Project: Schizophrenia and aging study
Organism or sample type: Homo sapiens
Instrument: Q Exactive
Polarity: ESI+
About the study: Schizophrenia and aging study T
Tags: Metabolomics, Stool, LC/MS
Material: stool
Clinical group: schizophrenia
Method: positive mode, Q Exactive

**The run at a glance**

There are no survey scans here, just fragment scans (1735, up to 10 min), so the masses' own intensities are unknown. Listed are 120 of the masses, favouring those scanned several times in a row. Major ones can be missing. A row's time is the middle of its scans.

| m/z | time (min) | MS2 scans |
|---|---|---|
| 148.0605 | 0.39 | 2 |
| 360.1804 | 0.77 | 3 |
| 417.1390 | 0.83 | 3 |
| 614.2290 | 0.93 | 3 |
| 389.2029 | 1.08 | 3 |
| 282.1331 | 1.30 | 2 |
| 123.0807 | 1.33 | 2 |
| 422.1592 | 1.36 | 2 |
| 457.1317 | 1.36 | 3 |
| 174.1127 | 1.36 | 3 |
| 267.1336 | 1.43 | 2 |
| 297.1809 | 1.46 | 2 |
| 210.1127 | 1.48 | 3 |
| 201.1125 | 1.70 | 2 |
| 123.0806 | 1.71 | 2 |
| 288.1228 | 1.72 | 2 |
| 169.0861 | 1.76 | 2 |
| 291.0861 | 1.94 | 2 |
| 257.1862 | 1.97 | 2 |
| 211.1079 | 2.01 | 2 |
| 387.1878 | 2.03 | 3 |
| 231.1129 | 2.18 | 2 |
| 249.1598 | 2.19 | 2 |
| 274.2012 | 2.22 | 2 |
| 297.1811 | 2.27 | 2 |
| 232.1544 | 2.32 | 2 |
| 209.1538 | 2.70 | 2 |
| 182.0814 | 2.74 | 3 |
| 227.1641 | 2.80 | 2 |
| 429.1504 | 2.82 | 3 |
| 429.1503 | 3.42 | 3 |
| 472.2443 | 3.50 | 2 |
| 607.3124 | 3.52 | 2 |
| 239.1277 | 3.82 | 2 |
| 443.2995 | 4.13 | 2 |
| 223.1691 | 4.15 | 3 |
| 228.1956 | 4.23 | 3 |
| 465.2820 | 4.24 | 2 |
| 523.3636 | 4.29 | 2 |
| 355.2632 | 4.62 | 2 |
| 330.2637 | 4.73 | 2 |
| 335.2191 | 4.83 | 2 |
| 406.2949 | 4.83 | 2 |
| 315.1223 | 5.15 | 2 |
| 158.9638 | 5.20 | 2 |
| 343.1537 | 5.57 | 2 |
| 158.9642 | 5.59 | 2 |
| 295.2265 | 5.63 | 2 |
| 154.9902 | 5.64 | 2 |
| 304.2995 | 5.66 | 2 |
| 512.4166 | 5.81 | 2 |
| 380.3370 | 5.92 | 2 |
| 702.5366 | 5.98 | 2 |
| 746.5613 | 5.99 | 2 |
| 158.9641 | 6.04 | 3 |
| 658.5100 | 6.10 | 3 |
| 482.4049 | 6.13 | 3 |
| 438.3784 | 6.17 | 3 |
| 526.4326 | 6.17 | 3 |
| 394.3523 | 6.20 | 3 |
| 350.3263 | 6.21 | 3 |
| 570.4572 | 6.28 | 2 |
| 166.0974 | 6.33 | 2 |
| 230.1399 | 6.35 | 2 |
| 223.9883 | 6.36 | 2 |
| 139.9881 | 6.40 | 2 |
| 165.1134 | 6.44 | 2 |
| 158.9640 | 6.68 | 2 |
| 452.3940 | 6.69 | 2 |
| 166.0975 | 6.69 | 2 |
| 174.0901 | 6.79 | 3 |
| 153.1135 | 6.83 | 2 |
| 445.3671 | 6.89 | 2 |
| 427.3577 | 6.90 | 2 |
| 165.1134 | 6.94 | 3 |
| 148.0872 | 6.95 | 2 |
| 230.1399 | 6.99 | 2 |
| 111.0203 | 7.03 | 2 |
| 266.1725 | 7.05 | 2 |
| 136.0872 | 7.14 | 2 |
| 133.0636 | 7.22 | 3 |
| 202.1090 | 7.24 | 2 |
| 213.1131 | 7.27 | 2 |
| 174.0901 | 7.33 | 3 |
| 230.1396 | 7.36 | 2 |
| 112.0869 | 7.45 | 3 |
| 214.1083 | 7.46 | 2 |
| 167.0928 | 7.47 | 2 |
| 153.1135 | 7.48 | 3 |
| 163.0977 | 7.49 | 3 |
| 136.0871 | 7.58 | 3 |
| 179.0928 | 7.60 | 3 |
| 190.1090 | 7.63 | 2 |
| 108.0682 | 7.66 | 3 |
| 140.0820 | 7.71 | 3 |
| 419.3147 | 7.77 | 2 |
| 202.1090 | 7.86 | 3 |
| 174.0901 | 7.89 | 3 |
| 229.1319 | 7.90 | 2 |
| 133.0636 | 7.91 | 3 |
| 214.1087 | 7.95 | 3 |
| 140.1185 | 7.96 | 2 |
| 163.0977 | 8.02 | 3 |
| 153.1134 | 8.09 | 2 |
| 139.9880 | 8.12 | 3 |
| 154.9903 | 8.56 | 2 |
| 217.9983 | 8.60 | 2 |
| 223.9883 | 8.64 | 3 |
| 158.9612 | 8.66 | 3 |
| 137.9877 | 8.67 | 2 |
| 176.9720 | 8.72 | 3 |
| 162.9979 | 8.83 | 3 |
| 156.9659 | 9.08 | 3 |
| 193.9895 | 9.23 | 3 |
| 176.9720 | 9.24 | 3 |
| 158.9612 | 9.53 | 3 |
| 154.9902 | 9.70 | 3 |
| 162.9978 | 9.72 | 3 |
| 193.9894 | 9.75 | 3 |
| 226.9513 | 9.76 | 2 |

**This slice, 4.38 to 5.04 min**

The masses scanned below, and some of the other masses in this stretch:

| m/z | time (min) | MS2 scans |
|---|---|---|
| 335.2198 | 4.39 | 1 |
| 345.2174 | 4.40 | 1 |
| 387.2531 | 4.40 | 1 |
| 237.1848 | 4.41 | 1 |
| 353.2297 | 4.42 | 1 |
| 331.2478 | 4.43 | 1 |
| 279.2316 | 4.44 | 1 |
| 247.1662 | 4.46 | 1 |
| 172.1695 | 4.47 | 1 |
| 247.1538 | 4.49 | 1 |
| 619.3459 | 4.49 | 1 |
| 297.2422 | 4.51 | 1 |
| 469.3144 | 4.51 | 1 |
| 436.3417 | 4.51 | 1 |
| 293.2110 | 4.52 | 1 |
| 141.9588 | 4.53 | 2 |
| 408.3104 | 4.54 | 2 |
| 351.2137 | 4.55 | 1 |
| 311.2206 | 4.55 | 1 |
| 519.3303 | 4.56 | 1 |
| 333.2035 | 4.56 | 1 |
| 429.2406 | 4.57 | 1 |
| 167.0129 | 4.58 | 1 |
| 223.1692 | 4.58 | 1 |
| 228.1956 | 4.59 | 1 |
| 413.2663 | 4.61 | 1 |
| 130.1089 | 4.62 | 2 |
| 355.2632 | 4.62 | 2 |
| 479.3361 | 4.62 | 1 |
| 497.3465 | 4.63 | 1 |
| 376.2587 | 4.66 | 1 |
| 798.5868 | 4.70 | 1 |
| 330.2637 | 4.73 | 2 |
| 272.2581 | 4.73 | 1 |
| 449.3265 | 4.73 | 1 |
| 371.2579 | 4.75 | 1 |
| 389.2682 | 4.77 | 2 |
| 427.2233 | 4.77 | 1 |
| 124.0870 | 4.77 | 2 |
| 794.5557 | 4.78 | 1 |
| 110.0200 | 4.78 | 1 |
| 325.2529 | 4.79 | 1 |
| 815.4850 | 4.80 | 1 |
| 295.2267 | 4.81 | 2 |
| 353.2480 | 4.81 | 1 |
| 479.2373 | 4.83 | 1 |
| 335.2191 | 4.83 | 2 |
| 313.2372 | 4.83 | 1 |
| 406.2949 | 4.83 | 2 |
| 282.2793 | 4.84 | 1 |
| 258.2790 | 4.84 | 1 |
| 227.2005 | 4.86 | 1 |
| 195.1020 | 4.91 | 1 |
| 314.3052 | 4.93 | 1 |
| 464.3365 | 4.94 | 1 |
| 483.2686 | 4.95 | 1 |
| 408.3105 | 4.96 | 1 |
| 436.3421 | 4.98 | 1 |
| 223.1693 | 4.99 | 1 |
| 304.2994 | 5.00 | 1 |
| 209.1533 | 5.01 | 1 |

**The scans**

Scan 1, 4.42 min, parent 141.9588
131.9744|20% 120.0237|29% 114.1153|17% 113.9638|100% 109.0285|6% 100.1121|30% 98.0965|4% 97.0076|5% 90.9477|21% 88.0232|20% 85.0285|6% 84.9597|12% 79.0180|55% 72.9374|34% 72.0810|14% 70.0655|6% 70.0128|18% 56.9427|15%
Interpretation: Probably not a sample metabolite as such: iron adduct ion, FeC3H4NO2+.

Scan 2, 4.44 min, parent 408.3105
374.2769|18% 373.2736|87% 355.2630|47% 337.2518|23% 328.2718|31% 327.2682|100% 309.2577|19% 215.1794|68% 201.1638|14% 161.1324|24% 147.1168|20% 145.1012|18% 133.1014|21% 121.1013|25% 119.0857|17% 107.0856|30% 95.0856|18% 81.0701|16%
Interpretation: [M+NH4]+ of C24H38O4; best candidate, uncertain: 12-Ketolithocholic acid, CC(CCC(=O)O)C1CCC2C3CCC4CC(O)CCC4(C)C3CC(=O)C12C. Likely class: Steroids and steroid derivatives.
Peaks:
81.0701 C6H9+
95.0856 C7H11+
107.0856 C8H11+
119.0857 C9H11+
121.1013 C9H13+
133.1014 C10H13+
145.1012 C11H13+
147.1168 C11H15+
161.1324 C12H17+
201.1638 C15H21+
215.1794 C16H23+
309.2577 C23H33+
327.2682 C23H35O+
337.2518 C24H33O+
355.2630 C24H35O2+ (2 H2O + NH3 lost)
373.2736 C24H37O3+ (H2O + NH3 lost)
Candidates for C24H38O4 [M+NH4]+, with the chance of each:
12-Ketolithocholic acid, CC(CCC(=O)O)C1CCC2C3CCC4CC(O)CCC4(C)C3CC(=O)C12C (53%)
7beta-Hydroxy-12-oxo-5beta-cholan-24-oic Acid, CC(CCC(=O)O)C1CCC2C3C(O)CC4CCCCC4(C)C3CC(=O)C12C (7%)
3a,7k-chenodeoxy-cholic-acid, CC(CCC(=O)O)C1CCC2C3C(=O)CC4CC(O)CCC4(C)C3CCC12C (6%)
something else (34%)

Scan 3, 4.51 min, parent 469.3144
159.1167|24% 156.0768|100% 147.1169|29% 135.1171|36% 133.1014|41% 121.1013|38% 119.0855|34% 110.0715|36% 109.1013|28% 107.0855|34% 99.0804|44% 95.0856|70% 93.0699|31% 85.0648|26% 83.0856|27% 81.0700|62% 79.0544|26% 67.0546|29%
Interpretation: Tentative composition C26H45O7+. This ion alone may not settle the call.
Peaks:
67.0546 C5H7+
79.0544 C6H7+
81.0700 C6H9+
83.0856 C6H11+
85.0648 C5H9O+
93.0699 C7H9+
95.0856 C7H11+
99.0804 C6H11O+
107.0855 C8H11+
109.1013 C8H13+
119.0855 C9H11+
121.1013 C9H13+
133.1014 C10H13+
135.1171 C10H15+
147.1169 C11H15+
159.1167 C12H15+

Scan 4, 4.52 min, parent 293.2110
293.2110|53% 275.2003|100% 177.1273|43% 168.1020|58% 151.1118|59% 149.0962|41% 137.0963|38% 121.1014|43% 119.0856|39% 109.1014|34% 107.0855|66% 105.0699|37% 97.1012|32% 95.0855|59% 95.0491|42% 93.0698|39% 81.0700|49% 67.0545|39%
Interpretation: Composition C18H29O3+; not identified further. Likely class: Fatty Acyls.
Peaks:
67.0545 C5H7+
81.0700 C6H9+
93.0698 C7H9+
95.0491 C6H7O+
95.0855 C7H11+
97.1012 C7H13+
105.0699 C8H9+
107.0855 C8H11+
109.1014 C8H13+
119.0856 C9H11+
121.1014 C9H13+
137.0963 C9H13O+
149.0962 C10H13O+
151.1118 C10H15O+
177.1273 C12H17O+
275.2003 C18H27O2+ (H2O lost)
293.2110 C18H29O3+ (precursor)

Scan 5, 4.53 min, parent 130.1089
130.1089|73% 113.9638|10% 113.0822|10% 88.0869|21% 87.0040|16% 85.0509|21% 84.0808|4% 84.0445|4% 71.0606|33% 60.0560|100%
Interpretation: Likely formula C4H11N5 ([M+H]+, ion C4H12N5+). Likely class: Organonitrogen compounds.
Peaks:
71.0606 C3H7N2+ (CH5N3 lost)
88.0869 C3H10N3+ (CH2N2 lost)
113.0822 C4H9N4+ (NH3 lost)
130.1089 C4H12N5+ (precursor)

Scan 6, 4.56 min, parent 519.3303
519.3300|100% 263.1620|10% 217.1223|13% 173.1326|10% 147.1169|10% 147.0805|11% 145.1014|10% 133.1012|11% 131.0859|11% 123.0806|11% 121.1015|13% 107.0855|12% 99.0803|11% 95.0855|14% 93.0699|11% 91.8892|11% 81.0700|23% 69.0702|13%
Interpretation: Tentative composition C30H47O7+.
Peaks:
69.0702 C5H9+
81.0700 C6H9+
93.0699 C7H9+
95.0855 C7H11+
99.0803 C6H11O+
107.0855 C8H11+
121.1015 C9H13+
123.0806 C8H11O+
131.0859 C10H11+
133.1012 C10H13+
145.1014 C11H13+
147.0805 C10H11O+
147.1169 C11H15+
173.1326 C13H17+
217.1223 C14H17O2+
519.3300 C30H47O7+ (precursor)
Candidates for C30H46O7 [M+H]+, with the chance of each:
Cucurbitacin F, CC(C)(O)C=CC(=O)C(C)(O)C1C(O)CC2(C)C3CC=C4C(CC(O)C(O)C4(C)C)C3(C)C(=O)CC12C (25%)
something else (75%)

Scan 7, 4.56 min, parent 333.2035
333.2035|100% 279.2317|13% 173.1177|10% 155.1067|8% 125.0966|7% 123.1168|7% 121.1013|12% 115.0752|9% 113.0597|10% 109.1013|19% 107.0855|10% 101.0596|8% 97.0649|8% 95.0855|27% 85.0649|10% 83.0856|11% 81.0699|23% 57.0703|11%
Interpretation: Likely formula C18H30O4 ([M+Na]+, ion C18H30NaO4+).
Peaks:
57.0703 C4H9+
81.0699 C6H9+
83.0856 C6H11+
85.0649 C5H9O+
95.0855 C7H11+
97.0649 C6H9O+
101.0596 C5H9O2+
107.0855 C8H11+
109.1013 C8H13+
113.0597 C6H9O2+
115.0752 C6H11O2+
121.1013 C9H13+
123.1168 C9H15+
125.0966 C8H13O+
155.1067 C9H15O2+
173.1177 C9H17O3+
333.2035 C18H30NaO4+ (precursor)

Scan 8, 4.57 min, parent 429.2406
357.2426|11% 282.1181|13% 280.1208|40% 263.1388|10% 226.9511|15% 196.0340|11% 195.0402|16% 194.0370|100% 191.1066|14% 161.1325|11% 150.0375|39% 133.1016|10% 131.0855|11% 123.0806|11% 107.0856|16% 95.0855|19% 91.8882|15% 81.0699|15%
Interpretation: Appears at about the same time as scan 2, and together they fit one molecule, C24H38O4, as [M+NH4]+ there and [M+K]+ here. From this scan alone: Fragments with one fitting formula: 161.1325 C12H17+, 133.1016 C10H13+, 131.0855 C10H11+, 123.0806 C8H11O+, 107.0856 C8H11+, 95.0855 C7H11+, 81.0699 C6H9+.

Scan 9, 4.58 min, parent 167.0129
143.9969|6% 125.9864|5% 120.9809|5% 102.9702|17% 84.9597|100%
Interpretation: Reads as inorganic or metal-containing ion.

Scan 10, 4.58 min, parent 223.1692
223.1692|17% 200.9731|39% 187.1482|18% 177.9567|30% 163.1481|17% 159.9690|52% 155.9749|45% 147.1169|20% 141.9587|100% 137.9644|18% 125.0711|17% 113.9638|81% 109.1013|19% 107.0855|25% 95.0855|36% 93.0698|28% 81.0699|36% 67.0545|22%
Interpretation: Tentative composition C14H23O2+. Much of the strong signal is not assigned to this ion.

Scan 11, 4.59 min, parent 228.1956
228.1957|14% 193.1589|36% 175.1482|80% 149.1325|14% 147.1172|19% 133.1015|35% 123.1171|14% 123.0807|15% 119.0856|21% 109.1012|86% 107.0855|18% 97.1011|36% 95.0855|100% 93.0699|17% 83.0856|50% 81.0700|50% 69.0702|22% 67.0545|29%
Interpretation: Composition C13H26NO2+; not identified further. Likely class: Fatty Acyls.
Peaks:
67.0545 C5H7+
69.0702 C5H9+
81.0700 C6H9+
83.0856 C6H11+
93.0699 C7H9+
95.0855 C7H11+
97.1011 C7H13+
107.0855 C8H11+
109.1012 C8H13+
119.0856 C9H11+
123.0807 C8H11O+
123.1171 C9H15+
133.1015 C10H13+
147.1172 C11H15+
149.1325 C11H17+
175.1482 C13H19+ (2 H2O + NH3 lost)
193.1589 C13H21O+ (H2O + NH3 lost)
228.1957 C13H26NO2+ (precursor)

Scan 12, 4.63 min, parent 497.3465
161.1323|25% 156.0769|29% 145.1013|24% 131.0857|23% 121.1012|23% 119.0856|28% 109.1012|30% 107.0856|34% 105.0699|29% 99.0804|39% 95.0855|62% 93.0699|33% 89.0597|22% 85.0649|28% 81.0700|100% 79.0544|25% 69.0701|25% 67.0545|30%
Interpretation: Formula candidates: C28H49O7+, score 0.81. Top candidate: [M+H]+ of C28H48O7. Assuming C28H49O7+: peaks explained: 161.1323 C12H17+, 145.1013 C11H13+, 131.0857 C10H11+, 121.1012 C9H13+, 119.0856 C9H11+, 109.1012 C8H13+, 107.0856 C8H11+, 105.0699 C8H9+, 99.0804 C6H11O+, 95.0855 C7H11+, 93.0699 C7H9+, 85.0649 C5H9O+, 81.0700 C6H9+, 79.0544 C6H7+, 69.0701 C5H9+, 67.0545 C5H7+.

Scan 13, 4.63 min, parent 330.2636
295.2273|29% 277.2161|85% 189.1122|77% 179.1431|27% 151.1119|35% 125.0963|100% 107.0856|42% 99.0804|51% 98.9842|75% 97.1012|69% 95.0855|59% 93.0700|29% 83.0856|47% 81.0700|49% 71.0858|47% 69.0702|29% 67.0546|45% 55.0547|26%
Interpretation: Likely formula C18H32O4 ([M+NH4]+, ion C18H36NO4+). Likely class: Fatty Acyls.
Peaks:
55.0547 C4H7+
67.0546 C5H7+
69.0702 C5H9+
71.0858 C5H11+
81.0700 C6H9+
83.0856 C6H11+
93.0700 C7H9+
95.0855 C7H11+
97.1012 C7H13+
99.0804 C6H11O+
107.0856 C8H11+
125.0963 C8H13O+
151.1119 C10H15O+
179.1431 C12H19O+
189.1122 C9H17O4+
277.2161 C18H29O2+ (2 H2O + NH3 lost)
295.2273 C18H31O3+ (H2O + NH3 lost)

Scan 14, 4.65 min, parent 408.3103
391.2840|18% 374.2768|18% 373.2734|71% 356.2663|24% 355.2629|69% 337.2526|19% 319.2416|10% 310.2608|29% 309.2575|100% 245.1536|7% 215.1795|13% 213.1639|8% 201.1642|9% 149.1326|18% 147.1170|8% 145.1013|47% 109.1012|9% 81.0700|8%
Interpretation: C24H38O4, [M+NH4]+: 12-Ketolithocholic acid or an isomer (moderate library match). CC(CCC(=O)O)C1CCC2C3CCC4CC(O)CCC4(C)C3CC(=O)C12C. Compound class: Lipids and lipid-like molecules / Steroids and steroid derivatives.
Peaks:
81.0700 C6H9+
109.1012 C8H13+
145.1013 C11H13+
147.1170 C11H15+
149.1326 C11H17+
201.1642 C15H21+
213.1639 C16H21+
215.1795 C16H23+
309.2575 C23H33+
337.2526 C24H33O+
355.2629 C24H35O2+ (2 H2O + NH3 lost)
373.2734 C24H37O3+ (H2O + NH3 lost)
391.2840 C24H39O4+ (NH3 lost)

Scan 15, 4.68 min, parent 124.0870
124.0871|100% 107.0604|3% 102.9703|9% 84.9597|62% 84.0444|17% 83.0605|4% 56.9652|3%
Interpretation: Tentative composition C6H10N3+. This spectrum alone may not be enough to confirm it.

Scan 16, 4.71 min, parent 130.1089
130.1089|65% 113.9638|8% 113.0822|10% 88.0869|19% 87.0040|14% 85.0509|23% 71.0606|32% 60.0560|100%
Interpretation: Likely formula C4H11N5 ([M+H]+, ion C4H12N5+). Likely class: Organonitrogen compounds.
Peaks:
71.0606 C3H7N2+ (CH5N3 lost)
88.0869 C3H10N3+ (CH2N2 lost)
113.0822 C4H9N4+ (NH3 lost)
130.1089 C4H12N5+ (precursor)

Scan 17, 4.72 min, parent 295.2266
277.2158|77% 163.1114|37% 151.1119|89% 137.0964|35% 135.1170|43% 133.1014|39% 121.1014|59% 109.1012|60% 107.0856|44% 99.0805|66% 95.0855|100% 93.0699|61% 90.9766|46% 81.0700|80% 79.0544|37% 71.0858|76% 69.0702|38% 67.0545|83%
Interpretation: Appears at about the same time as scan 13, and the two masses fit one molecule, C18H32O4, as [M+NH4]+ there and [M+H-H2O]+ here. The ion is then C18H31O3+.
Peaks:
67.0545 C5H7+
69.0702 C5H9+
71.0858 C5H11+
79.0544 C6H7+
81.0700 C6H9+
93.0699 C7H9+
95.0855 C7H11+
99.0805 C6H11O+
107.0856 C8H11+
109.1012 C8H13+
121.1014 C9H13+
133.1014 C10H13+
135.1170 C10H15+
137.0964 C9H13O+
151.1119 C10H15O+
163.1114 C11H15O+
277.2158 C18H29O2+ (H2O lost)

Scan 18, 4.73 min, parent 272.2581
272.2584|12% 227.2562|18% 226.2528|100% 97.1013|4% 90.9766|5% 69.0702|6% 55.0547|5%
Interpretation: Tentatively 2-aminohexadecanoic acid, CCCCCCCCCCCCCCC(N)C(=O)O or a related isomer (C16H33NO2, [M+H]+). Likely class: Carboxylic acids and derivatives.
Peaks:
55.0547 C4H7+
69.0702 C5H9+
97.1013 C7H13+
226.2528 C15H32N+ (CH2O2 lost)
272.2584 C16H34NO2+ (precursor)

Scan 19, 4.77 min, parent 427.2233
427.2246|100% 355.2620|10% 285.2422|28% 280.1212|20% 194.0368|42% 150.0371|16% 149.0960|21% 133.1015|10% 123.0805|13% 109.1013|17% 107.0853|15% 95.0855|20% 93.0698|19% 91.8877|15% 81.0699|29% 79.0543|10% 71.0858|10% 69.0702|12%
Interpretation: Fragments with one fitting formula: 149.0960 C10H13O+, 133.1015 C10H13+, 123.0805 C8H11O+, 109.1013 C8H13+, 107.0853 C8H11+, 95.0855 C7H11+, 93.0698 C7H9+, 81.0699 C6H9+, 79.0543 C6H7+, 71.0858 C5H11+, 69.0702 C5H9+. Formula candidates: C22H36O6P+, score 0.25; C19H36N2NaO5S+, score 0.14.

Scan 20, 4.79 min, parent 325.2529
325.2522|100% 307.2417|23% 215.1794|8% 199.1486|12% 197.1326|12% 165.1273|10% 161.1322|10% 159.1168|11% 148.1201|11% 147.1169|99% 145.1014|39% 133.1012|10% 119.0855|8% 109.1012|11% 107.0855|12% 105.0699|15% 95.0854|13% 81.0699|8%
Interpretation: Composition C23H33O+; not identified further.
Peaks:
81.0699 C6H9+
95.0854 C7H11+
105.0699 C8H9+
107.0855 C8H11+
109.1012 C8H13+
119.0855 C9H11+
133.1012 C10H13+
145.1014 C11H13+
147.1169 C11H15+
159.1168 C12H15+
161.1322 C12H17+
165.1273 C11H17O+
197.1326 C15H17+
199.1486 C15H19+
215.1794 C16H23+
307.2417 C23H31+ (H2O lost)
325.2522 C23H33O+ (precursor)

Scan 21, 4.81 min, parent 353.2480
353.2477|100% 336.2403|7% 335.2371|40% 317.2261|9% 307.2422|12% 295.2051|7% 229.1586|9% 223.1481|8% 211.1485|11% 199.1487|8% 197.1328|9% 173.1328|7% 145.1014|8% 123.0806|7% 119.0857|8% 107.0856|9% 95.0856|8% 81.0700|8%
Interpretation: Composition C24H33O2+; not identified further. Likely class: Steroids and steroid derivatives. May be an in-source fragment.
Peaks:
81.0700 C6H9+
95.0856 C7H11+
107.0856 C8H11+
119.0857 C9H11+
123.0806 C8H11O+
145.1014 C11H13+
173.1328 C13H17+
197.1328 C15H17+
199.1487 C15H19+
211.1485 C16H19+
223.1481 C17H19+
229.1586 C16H21O+
295.2051 C21H27O+ (C3H6O lost)
307.2422 C23H31+ (CH2O2 lost)
317.2261 C24H29+ (2 H2O lost)
335.2371 C24H31O+ (H2O lost)
353.2477 C24H33O2+ (precursor)

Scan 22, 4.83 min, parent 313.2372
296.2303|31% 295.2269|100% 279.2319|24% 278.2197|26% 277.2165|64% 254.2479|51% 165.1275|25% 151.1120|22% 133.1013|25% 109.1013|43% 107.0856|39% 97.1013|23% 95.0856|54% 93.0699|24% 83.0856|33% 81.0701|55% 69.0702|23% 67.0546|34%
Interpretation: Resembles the [M+H]+ spectrum of FA 18:3;O (m/z 295.2268); the precursor differs by +H2O. That gives C18H33O4+. The scaffold is a hypothesis.
Peaks:
67.0546 C5H7+
69.0702 C5H9+
81.0701 C6H9+
83.0856 C6H11+
93.0699 C7H9+
95.0856 C7H11+
97.1013 C7H13+
107.0856 C8H11+
109.1013 C8H13+
133.1013 C10H13+
151.1120 C10H15O+
165.1275 C11H17O+
277.2165 C18H29O2+ (2 H2O lost)
295.2269 C18H31O3+ (H2O lost)

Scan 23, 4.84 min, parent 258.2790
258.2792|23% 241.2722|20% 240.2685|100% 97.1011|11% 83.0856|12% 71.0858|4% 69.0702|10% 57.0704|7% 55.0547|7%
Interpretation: Likely formula C16H35NO ([M+H]+, ion C16H36NO+).
Peaks:
55.0547 C4H7+
57.0704 C4H9+
69.0702 C5H9+
71.0858 C5H11+
83.0856 C6H11+
97.1011 C7H13+
240.2685 C16H34N+ (H2O lost)
258.2792 C16H36NO+ (precursor)
Candidates for C16H35NO [M+H]+, with the chance of each:
1-aminohexadecan-2-ol, CCCCCCCCCCCCCCC(O)CN (22%)
CCCCCCCCCCCCC(O)CCCN (in silico) (3%)
something else (75%)

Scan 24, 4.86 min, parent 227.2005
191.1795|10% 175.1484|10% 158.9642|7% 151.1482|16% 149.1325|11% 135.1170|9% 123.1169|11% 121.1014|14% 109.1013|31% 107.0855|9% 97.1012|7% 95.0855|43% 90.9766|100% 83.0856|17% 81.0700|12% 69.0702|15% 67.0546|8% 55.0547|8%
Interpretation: Likely formula C14H26O2 ([M+H]+, ion C14H27O2+).
Peaks:
55.0547 C4H7+
67.0546 C5H7+
69.0702 C5H9+
81.0700 C6H9+
83.0856 C6H11+
95.0855 C7H11+
97.1012 C7H13+
107.0855 C8H11+
109.1013 C8H13+
121.1014 C9H13+
123.1169 C9H15+
149.1325 C11H17+
151.1482 C11H19+ (C3H8O2 lost)
175.1484 C13H19+
191.1795 C14H23+ (2 H2O lost)

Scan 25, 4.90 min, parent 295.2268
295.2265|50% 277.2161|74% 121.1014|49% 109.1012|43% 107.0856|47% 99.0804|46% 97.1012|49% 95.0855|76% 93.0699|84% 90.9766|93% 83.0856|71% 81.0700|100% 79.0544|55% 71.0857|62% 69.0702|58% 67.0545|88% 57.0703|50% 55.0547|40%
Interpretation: This mass peaks at the same time as that of scan 13, and the two masses fit one molecule, C18H32O4, as [M+NH4]+ there and [M+H-H2O]+ here. That would make the ion C18H31O3+.
Peaks:
55.0547 C4H7+
57.0703 C4H9+
67.0545 C5H7+
69.0702 C5H9+
71.0857 C5H11+
79.0544 C6H7+
81.0700 C6H9+
83.0856 C6H11+
93.0699 C7H9+
95.0855 C7H11+
97.1012 C7H13+
99.0804 C6H11O+
107.0856 C8H11+
109.1012 C8H13+
121.1014 C9H13+
277.2161 C18H29O2+ (H2O lost)
295.2265 C18H31O3+ (precursor)

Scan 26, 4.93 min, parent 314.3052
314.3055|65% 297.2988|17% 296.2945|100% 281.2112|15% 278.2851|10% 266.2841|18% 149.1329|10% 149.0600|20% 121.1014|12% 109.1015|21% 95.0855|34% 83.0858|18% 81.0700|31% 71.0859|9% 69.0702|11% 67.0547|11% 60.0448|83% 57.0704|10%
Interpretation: Likely formula C19H39NO2 ([M+H]+, ion C19H40NO2+).
Peaks:
57.0704 C4H9+
60.0448 C2H6NO+
67.0547 C5H7+
69.0702 C5H9+
71.0859 C5H11+
81.0700 C6H9+
83.0858 C6H11+
95.0855 C7H11+
109.1015 C8H13+
121.1014 C9H13+
149.1329 C11H17+
266.2841 C18H36N+ (CH4O2 lost)
278.2851 C19H36N+ (2 H2O lost)
296.2945 C19H38NO+ (H2O lost)
314.3055 C19H40NO2+ (precursor)

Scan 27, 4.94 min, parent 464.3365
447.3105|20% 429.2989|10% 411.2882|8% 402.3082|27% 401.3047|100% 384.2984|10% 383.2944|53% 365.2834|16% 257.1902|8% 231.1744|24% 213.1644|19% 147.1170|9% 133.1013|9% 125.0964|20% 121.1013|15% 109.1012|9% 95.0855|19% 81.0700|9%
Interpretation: Composition C27H46NO5+; not identified further. Likely class: Steroids and steroid derivatives.
Peaks:
81.0700 C6H9+
95.0855 C7H11+
109.1012 C8H13+
121.1013 C9H13+
125.0964 C8H13O+
133.1013 C10H13+
147.1170 C11H15+
213.1644 C16H21+
231.1744 C16H23O+
257.1902 C18H25O+
365.2834 C26H37O+
383.2944 C26H39O2+
401.3047 C26H41O3+ (CH5NO2 lost)
411.2882 C27H39O3+ (2 H2O + NH3 lost)
429.2989 C27H41O4+ (H2O + NH3 lost)
447.3105 C27H43O5+ (NH3 lost)

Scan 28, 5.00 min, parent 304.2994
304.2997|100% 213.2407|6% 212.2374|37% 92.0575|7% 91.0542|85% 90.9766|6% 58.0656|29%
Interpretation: Benzododecinium, CCCCCCCCCCCC[N+](C)(C)Cc1ccccc1 or a close isomer (C21H38N, [M]+). Likely class: Benzene and substituted derivatives.
Peaks:
58.0656 C3H8N+
91.0542 C7H7+
212.2374 C14H30N+ (C7H8 lost)
304.2997 C21H38N+ (precursor)

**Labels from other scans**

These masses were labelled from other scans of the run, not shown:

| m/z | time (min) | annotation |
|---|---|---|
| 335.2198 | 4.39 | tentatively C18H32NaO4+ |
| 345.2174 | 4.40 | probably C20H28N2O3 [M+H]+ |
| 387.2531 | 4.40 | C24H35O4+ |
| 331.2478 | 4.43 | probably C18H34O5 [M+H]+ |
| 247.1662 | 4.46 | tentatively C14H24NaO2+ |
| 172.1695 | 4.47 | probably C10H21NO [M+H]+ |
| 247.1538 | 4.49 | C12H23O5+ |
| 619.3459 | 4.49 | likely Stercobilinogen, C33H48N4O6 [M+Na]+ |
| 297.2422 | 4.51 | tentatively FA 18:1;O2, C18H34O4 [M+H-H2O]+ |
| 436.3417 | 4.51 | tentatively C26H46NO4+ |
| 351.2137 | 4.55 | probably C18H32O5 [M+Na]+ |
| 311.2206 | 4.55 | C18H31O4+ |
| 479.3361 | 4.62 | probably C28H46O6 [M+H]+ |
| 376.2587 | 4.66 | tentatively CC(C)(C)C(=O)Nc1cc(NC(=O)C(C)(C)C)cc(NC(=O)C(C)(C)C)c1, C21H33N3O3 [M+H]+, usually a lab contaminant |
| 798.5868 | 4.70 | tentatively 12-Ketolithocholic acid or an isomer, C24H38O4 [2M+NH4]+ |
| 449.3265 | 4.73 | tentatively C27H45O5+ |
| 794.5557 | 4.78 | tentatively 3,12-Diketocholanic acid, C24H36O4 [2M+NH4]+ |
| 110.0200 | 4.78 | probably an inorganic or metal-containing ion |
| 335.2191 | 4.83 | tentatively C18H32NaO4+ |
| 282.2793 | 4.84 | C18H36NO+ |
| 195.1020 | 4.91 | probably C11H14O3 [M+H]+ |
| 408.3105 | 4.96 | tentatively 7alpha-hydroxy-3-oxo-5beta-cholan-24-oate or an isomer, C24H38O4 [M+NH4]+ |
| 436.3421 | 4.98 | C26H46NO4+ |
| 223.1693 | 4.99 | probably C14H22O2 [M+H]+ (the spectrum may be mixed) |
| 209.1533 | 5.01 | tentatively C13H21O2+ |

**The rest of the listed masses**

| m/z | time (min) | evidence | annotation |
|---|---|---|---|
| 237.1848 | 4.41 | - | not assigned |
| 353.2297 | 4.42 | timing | probably [M+Na]+ of the molecule that gives 331.2478 (C18H34O5) |
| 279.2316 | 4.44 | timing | probably [M+H-2H2O]+ of the molecule that gives 297.2422 (tentatively FA 18:1;O2) |
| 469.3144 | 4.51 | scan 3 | tentatively C26H45O7+ |
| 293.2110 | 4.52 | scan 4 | C18H29O3+ |
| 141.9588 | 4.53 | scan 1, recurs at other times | probably an iron adduct ion (perhaps background, or a peak's tail) |
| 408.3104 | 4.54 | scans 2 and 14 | tentatively 12-Ketolithocholic acid, C24H38O4 [M+NH4]+ |
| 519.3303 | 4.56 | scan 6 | tentatively C30H47O7+ |
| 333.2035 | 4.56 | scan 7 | probably C18H30O4 [M+Na]+ |
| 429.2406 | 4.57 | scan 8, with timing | probably [M+K]+ of the molecule that gives 408.3104 (tentatively 12-Ketolithocholic acid) |
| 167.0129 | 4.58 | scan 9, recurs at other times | probably an inorganic or metal-containing ion (perhaps background, or a peak's tail) |
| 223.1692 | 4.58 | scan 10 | tentatively C14H23O2+ (the spectrum may be mixed) |
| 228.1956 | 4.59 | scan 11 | C13H26NO2+ |
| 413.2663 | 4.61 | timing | probably [M+Na]+ of the molecule that gives 408.3104 (tentatively 12-Ketolithocholic acid) |
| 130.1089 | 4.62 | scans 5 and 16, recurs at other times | probably C4H11N5 [M+H]+ (perhaps background, or a peak's tail) |
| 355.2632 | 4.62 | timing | probably [M+H-2H2O]+ of the molecule that gives 408.3104 (tentatively 12-Ketolithocholic acid) |
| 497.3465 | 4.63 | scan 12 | not assigned |
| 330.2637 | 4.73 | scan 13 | probably C18H32O4 [M+NH4]+ |
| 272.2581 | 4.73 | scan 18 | tentatively 2-aminohexadecanoic acid or an isomer, C16H33NO2 [M+H]+ |
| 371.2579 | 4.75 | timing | probably [M+H-H2O]+ of the molecule that gives 794.5557 (tentatively 3,12-Diketocholanic acid) |
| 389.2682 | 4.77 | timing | probably [M+H]+ of the molecule that gives 794.5557 (tentatively 3,12-Diketocholanic acid) |
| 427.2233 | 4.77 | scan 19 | not assigned |
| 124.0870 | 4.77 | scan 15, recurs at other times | tentatively C6H10N3+ (perhaps background, or a peak's tail) |
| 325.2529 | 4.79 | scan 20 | C23H33O+ |
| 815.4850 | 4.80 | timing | probably [2M+K]+ of the molecule that gives 794.5557 (tentatively 3,12-Diketocholanic acid) |
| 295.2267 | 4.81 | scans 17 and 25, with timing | probably [M+H-H2O]+ of the molecule that gives 330.2637 (C18H32O4) |
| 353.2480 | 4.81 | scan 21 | C24H33O2+ |
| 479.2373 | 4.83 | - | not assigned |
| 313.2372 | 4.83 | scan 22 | C18H33O4+ |
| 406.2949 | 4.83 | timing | probably [M+NH4]+ of the molecule that gives 794.5557 (tentatively 3,12-Diketocholanic acid) |
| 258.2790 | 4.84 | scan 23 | probably C16H35NO [M+H]+ |
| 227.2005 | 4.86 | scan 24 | probably C14H26O2 [M+H]+ |
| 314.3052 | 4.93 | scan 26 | probably C19H39NO2 [M+H]+ |
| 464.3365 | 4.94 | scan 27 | C27H46NO5+ |
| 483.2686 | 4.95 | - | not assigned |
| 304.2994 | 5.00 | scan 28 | Benzododecinium or an isomer, C21H38N [M]+, usually a lab contaminant |

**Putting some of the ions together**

- At 4.43 min, 2 masses probably come from one molecule, C18H34O5: 331.2478 [M+H]+ and 353.2297 [M+Na]+.
- At 4.51 min, 2 masses probably come from one molecule, tentatively FA 18:1;O2 (C18H34O4): 297.2422 [M+H-H2O]+ and 279.2316 [M+H-2H2O]+.
- At 4.54 min, 4 masses probably come from one molecule, tentatively 12-Ketolithocholic acid (C24H38O4): 408.3104 [M+NH4]+, 413.2663 [M+Na]+, 429.2406 [M+K]+ and 355.2632 [M+H-2H2O]+.
- At 4.73 min, 2 masses probably come from one molecule, C18H32O4: 330.2637 [M+NH4]+ and 295.2267 [M+H-H2O]+.
- At 4.78 min, 5 masses probably come from one molecule, tentatively 3,12-Diketocholanic acid (C24H36O4): 794.5557 [2M+NH4]+, 389.2682 [M+H]+, 406.2949 [M+NH4]+, 371.2579 [M+H-H2O]+ and 815.4850 [2M+K]+.